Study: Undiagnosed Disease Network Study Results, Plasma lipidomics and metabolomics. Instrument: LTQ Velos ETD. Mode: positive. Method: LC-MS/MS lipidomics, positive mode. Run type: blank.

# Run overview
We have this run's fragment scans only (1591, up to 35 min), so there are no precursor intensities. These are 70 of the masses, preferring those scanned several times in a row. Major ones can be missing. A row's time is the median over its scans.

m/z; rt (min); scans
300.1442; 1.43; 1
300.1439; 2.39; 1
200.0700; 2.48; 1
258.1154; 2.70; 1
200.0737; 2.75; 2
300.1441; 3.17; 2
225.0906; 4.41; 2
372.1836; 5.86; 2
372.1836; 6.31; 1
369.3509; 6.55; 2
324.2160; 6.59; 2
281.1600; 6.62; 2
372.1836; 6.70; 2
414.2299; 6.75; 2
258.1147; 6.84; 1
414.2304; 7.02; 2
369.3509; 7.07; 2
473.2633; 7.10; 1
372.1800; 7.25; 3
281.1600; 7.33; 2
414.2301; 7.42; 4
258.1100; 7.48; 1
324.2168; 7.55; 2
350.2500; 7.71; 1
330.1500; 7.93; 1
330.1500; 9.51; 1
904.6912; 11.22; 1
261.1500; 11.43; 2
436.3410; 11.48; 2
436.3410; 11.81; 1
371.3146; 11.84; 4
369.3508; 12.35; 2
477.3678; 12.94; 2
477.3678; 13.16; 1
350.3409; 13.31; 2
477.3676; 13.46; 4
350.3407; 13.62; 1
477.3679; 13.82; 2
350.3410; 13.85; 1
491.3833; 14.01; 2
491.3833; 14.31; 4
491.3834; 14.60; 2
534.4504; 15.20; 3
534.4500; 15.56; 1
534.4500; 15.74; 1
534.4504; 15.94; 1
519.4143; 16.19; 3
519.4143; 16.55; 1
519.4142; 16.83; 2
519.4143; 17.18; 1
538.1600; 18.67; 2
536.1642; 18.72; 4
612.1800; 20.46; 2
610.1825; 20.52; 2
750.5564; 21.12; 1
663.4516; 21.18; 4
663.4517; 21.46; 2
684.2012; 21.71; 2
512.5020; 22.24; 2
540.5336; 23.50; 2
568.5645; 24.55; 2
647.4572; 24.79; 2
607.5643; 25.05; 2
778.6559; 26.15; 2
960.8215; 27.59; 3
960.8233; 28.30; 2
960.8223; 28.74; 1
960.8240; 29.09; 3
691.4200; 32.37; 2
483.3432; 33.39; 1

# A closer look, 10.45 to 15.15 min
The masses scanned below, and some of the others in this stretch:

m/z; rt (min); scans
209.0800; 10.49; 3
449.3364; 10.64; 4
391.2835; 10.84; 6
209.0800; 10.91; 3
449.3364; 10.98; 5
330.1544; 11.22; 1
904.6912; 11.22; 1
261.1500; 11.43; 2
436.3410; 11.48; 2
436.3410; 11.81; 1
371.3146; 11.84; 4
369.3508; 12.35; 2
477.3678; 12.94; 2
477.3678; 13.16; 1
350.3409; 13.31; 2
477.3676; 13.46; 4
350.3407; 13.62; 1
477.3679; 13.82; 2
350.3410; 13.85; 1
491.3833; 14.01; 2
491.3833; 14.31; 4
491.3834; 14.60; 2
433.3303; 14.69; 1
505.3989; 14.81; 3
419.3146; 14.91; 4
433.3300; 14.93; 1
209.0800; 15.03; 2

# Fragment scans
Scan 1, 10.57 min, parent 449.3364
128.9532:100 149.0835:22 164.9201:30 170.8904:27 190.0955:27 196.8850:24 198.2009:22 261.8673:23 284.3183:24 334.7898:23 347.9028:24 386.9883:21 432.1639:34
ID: Tentative composition C26H45N2O4+. A better scan would help confirm this.

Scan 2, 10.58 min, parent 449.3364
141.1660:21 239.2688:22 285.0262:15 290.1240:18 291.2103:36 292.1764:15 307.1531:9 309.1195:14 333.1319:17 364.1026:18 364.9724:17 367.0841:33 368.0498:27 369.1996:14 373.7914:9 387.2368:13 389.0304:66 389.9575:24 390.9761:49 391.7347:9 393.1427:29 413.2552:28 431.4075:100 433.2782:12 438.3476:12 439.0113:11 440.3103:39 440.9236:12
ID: Tentative composition C26H45N2O4+. A better scan would help confirm this. Some main peaks are unassigned, so the spectrum may be mixed.

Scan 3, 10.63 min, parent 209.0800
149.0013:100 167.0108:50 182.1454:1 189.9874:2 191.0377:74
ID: Tentative composition C11H13O4+. A better scan would help confirm this. Some main peaks are unassigned, so the spectrum may be mixed.

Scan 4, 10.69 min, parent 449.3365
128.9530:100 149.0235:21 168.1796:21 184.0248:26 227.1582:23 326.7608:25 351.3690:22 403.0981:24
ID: Tentative composition C26H45N2O4+. A better scan would help confirm this.

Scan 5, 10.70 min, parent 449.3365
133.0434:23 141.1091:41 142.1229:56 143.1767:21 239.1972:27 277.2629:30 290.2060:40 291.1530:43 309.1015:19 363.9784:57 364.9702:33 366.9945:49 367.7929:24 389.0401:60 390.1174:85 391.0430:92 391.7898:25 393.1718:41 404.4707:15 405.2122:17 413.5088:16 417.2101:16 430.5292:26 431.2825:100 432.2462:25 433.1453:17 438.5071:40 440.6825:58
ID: Tentative composition C26H45N2O4+. A better scan would help confirm this. Some main peaks are unassigned, so the spectrum may be mixed.

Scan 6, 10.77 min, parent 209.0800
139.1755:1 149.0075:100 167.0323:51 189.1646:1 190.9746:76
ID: Tentative composition C11H13O4+. A better scan would help confirm this. Some main peaks are unassigned, so the spectrum may be mixed.

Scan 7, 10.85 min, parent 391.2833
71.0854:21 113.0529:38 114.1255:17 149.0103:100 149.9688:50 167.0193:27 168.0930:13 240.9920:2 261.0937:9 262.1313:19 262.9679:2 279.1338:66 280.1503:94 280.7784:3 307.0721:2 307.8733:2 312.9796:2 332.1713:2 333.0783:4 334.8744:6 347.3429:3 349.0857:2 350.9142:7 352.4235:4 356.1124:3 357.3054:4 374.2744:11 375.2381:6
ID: Composition C24H39O4+; not identified further. A better scan would help confirm this. Some main peaks are unassigned, so the spectrum may be mixed.

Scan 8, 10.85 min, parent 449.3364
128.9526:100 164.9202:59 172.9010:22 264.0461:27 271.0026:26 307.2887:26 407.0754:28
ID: Tentative composition C26H45N2O4+. A better scan would help confirm this.

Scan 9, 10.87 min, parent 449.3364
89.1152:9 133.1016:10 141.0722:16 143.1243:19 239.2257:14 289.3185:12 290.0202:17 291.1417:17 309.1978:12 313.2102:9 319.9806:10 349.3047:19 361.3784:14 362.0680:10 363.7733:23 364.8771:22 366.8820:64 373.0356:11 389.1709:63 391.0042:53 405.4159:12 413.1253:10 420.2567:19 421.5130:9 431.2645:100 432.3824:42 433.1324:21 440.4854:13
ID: Tentative composition C26H45N2O4+. A better scan would help confirm this. Some main peaks are unassigned, so the spectrum may be mixed.

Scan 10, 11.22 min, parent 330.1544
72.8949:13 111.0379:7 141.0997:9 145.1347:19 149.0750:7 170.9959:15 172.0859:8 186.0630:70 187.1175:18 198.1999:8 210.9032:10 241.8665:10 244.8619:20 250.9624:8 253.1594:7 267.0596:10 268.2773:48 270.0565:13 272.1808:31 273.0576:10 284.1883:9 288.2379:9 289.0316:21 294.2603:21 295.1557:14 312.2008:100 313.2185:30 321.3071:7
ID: Small ions: 145.1347 C7H17N2O+. Formula: undetermined. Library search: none.

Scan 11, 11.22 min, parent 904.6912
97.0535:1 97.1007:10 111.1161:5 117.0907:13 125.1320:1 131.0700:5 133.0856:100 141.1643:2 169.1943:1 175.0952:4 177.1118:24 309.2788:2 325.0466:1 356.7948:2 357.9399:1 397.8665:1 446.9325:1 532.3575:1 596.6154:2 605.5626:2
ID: Tentatively CCCCCCCCCCCCCCCCCCOCCOCCOCCOCCOCCOCCOCCOCCOCCOCCOCCOCCOCCOCCO or a related isomer (C46H94O15, [M+NH4]+). Estimated probability 0.60.
Assigned peaks: 177.1118 C8H17O4+; 133.0856 C6H13O3+; 131.0700 C6H11O3+; 117.0907 C6H13O2+; 111.1161 C8H15+; 97.1007 C7H13+

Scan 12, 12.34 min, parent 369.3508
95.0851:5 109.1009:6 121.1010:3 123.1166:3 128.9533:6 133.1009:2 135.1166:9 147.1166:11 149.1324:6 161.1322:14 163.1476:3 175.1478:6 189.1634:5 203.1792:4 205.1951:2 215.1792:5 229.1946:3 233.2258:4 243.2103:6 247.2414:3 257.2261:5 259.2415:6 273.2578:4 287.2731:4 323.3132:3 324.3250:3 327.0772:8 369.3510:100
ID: Composition C27H45+; not identified further. Estimated probability 1.00. Class: Steroids and steroid derivatives.
Assigned peaks: 369.3510 C27H45+ precursor; 287.2731 C21H35+; 273.2578 C20H33+; 259.2415 C19H31+; 257.2261 C19H29+; 247.2414 C18H31+; 243.2103 C18H27+; 233.2258 C17H29+; 229.1946 C17H25+; 215.1792 C16H23+; 205.1951 C15H25+; 203.1792 C15H23+; 189.1634 C14H21+; 175.1478 C13H19+; 163.1476 C12H19+; 161.1322 C12H17+; 149.1324 C11H17+; 147.1166 C11H15+; 135.1166 C10H15+; 133.1009 C10H13+; 123.1166 C9H15+; 121.1010 C9H13+; 109.1009 C8H13+; 95.0851 C7H11+

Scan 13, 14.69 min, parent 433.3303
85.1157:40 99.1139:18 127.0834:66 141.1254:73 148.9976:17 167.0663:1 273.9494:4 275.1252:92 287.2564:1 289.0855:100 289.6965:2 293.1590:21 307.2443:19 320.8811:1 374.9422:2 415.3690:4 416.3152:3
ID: Tentative composition C27H45O4+. A better scan would help confirm this. Some main peaks are unassigned, so the spectrum may be mixed.

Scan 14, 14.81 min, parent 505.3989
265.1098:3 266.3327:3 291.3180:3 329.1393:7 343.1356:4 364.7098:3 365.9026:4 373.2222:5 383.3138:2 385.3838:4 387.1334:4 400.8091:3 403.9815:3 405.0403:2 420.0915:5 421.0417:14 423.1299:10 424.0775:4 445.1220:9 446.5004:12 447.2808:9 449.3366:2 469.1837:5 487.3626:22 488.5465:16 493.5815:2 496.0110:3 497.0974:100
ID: Tentative composition C30H53N2O4+. A better scan would help confirm this. Some main peaks are unassigned, so the spectrum may be mixed.

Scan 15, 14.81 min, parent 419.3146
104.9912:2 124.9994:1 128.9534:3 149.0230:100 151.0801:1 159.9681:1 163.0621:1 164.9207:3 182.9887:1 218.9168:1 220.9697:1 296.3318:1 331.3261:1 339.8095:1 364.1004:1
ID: Tentative composition C26H43O4+. Estimated probability 0.89. Class: Benzene and substituted derivatives.
Assigned peaks: 149.0230 C8H5O3+
Structure candidates for C26H42O4 [M+H]+, most likely first: 0.10 Diisononyl phthalate, CC(C)CCCCCCOC(=O)c1ccccc1C(=O)OCCCCCCC(C)C; 0.04 Octyl decyl phthalate, CCCCCCCCCCOC(=O)c1ccccc1C(=O)OCCCCCCCC; 0.03 Di(2-nonyl) phthalate, CCCCCCCC(C)OC(=O)c1ccccc1C(=O)OC(C)CCCCCCC; 0.83 other

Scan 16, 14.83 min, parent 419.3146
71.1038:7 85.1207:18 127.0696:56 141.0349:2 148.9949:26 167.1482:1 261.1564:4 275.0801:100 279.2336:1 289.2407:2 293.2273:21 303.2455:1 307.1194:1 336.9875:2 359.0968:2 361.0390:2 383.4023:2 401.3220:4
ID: Tentative composition C26H43O4+. A better scan would help confirm this. Some main peaks are unassigned, so the spectrum may be mixed.

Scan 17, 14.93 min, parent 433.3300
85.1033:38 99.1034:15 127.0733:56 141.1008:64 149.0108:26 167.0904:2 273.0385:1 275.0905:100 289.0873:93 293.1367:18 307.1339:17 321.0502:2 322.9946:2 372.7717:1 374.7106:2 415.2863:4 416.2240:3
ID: Tentative composition C27H45O4+. A better scan would help confirm this. Some main peaks are unassigned, so the spectrum may be mixed.

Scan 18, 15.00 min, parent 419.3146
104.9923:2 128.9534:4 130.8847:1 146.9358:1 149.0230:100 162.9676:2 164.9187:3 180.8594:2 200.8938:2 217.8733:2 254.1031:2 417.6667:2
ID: Composition C26H43O4+; not identified further. Estimated probability 0.91. Class: Benzene and substituted derivatives.
Assigned peaks: 149.0230 C8H5O3+
Structure candidates for C26H42O4 [M+H]+, most likely first: 0.11 Diisononyl phthalate, CC(C)CCCCCCOC(=O)c1ccccc1C(=O)OCCCCCCC(C)C; 0.04 Octyl decyl phthalate, CCCCCCCCCCOC(=O)c1ccccc1C(=O)OCCCCCCCC; 0.03 Di(2-nonyl) phthalate, CCCCCCCC(C)OC(=O)c1ccccc1C(=O)OC(C)CCCCCCC; 0.03 Dinonyl phthalate, CCCCCCCCCOC(=O)c1ccccc1C(=O)OCCCCCCCCC; 0.79 other

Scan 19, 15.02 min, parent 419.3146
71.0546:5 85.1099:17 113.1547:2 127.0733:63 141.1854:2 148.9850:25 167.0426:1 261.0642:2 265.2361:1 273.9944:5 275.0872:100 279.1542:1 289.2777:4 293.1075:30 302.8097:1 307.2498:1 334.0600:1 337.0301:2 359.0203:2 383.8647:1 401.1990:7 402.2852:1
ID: Tentative composition C26H43O4+. A better scan would help confirm this. Some main peaks are unassigned, so the spectrum may be mixed.

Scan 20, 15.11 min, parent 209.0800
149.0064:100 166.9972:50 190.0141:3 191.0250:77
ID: Likely siloxane background ion. A better scan would help confirm this. Estimated probability 0.90.

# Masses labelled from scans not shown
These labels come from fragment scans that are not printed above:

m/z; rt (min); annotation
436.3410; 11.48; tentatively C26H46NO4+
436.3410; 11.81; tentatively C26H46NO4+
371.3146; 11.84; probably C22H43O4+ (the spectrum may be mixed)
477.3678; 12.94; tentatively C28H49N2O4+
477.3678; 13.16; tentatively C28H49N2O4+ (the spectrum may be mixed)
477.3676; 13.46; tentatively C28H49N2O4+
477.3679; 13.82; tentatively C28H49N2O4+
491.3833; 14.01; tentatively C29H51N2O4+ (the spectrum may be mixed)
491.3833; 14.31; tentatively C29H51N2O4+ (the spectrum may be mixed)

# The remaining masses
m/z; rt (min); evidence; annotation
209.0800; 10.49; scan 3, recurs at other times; tentatively C11H13O4+ (the spectrum may be mixed) (perhaps background, or a peak's tail)
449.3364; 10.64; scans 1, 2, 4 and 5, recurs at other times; tentatively C26H45N2O4+ (perhaps background, or a peak's tail)
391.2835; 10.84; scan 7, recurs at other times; probably C24H39O4+ (the spectrum may be mixed) (perhaps background, or a peak's tail)
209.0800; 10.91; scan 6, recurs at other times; tentatively C11H13O4+ (the spectrum may be mixed) (perhaps background, or a peak's tail)
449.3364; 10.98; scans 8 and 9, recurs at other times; tentatively C26H45N2O4+ (perhaps background, or a peak's tail)
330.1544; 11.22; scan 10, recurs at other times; unlabelled (perhaps background, or a peak's tail)
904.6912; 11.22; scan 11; tentatively CCCCCCCCCCCCCCCCCCOCCOCCOCCOCCOCCOCCOCCOCCOCCOCCOCCOCCOCCOCCO or an isomer, C46H94O15 [M+NH4]+, usually a lab contaminant
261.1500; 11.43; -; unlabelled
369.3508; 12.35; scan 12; C27H45+
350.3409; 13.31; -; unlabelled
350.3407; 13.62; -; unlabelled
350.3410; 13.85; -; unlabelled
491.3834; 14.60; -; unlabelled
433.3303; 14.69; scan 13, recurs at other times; tentatively C27H45O4+ (the spectrum may be mixed) (perhaps background, or a peak's tail)
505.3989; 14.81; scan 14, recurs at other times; tentatively C30H53N2O4+ (the spectrum may be mixed) (perhaps background, or a peak's tail)
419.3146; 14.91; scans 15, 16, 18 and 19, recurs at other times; tentatively C26H43O4+ (perhaps background, or a peak's tail)
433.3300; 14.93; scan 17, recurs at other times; tentatively C27H45O4+ (the spectrum may be mixed) (perhaps background, or a peak's tail)
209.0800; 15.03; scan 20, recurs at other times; probably a siloxane background ion (perhaps background, or a peak's tail)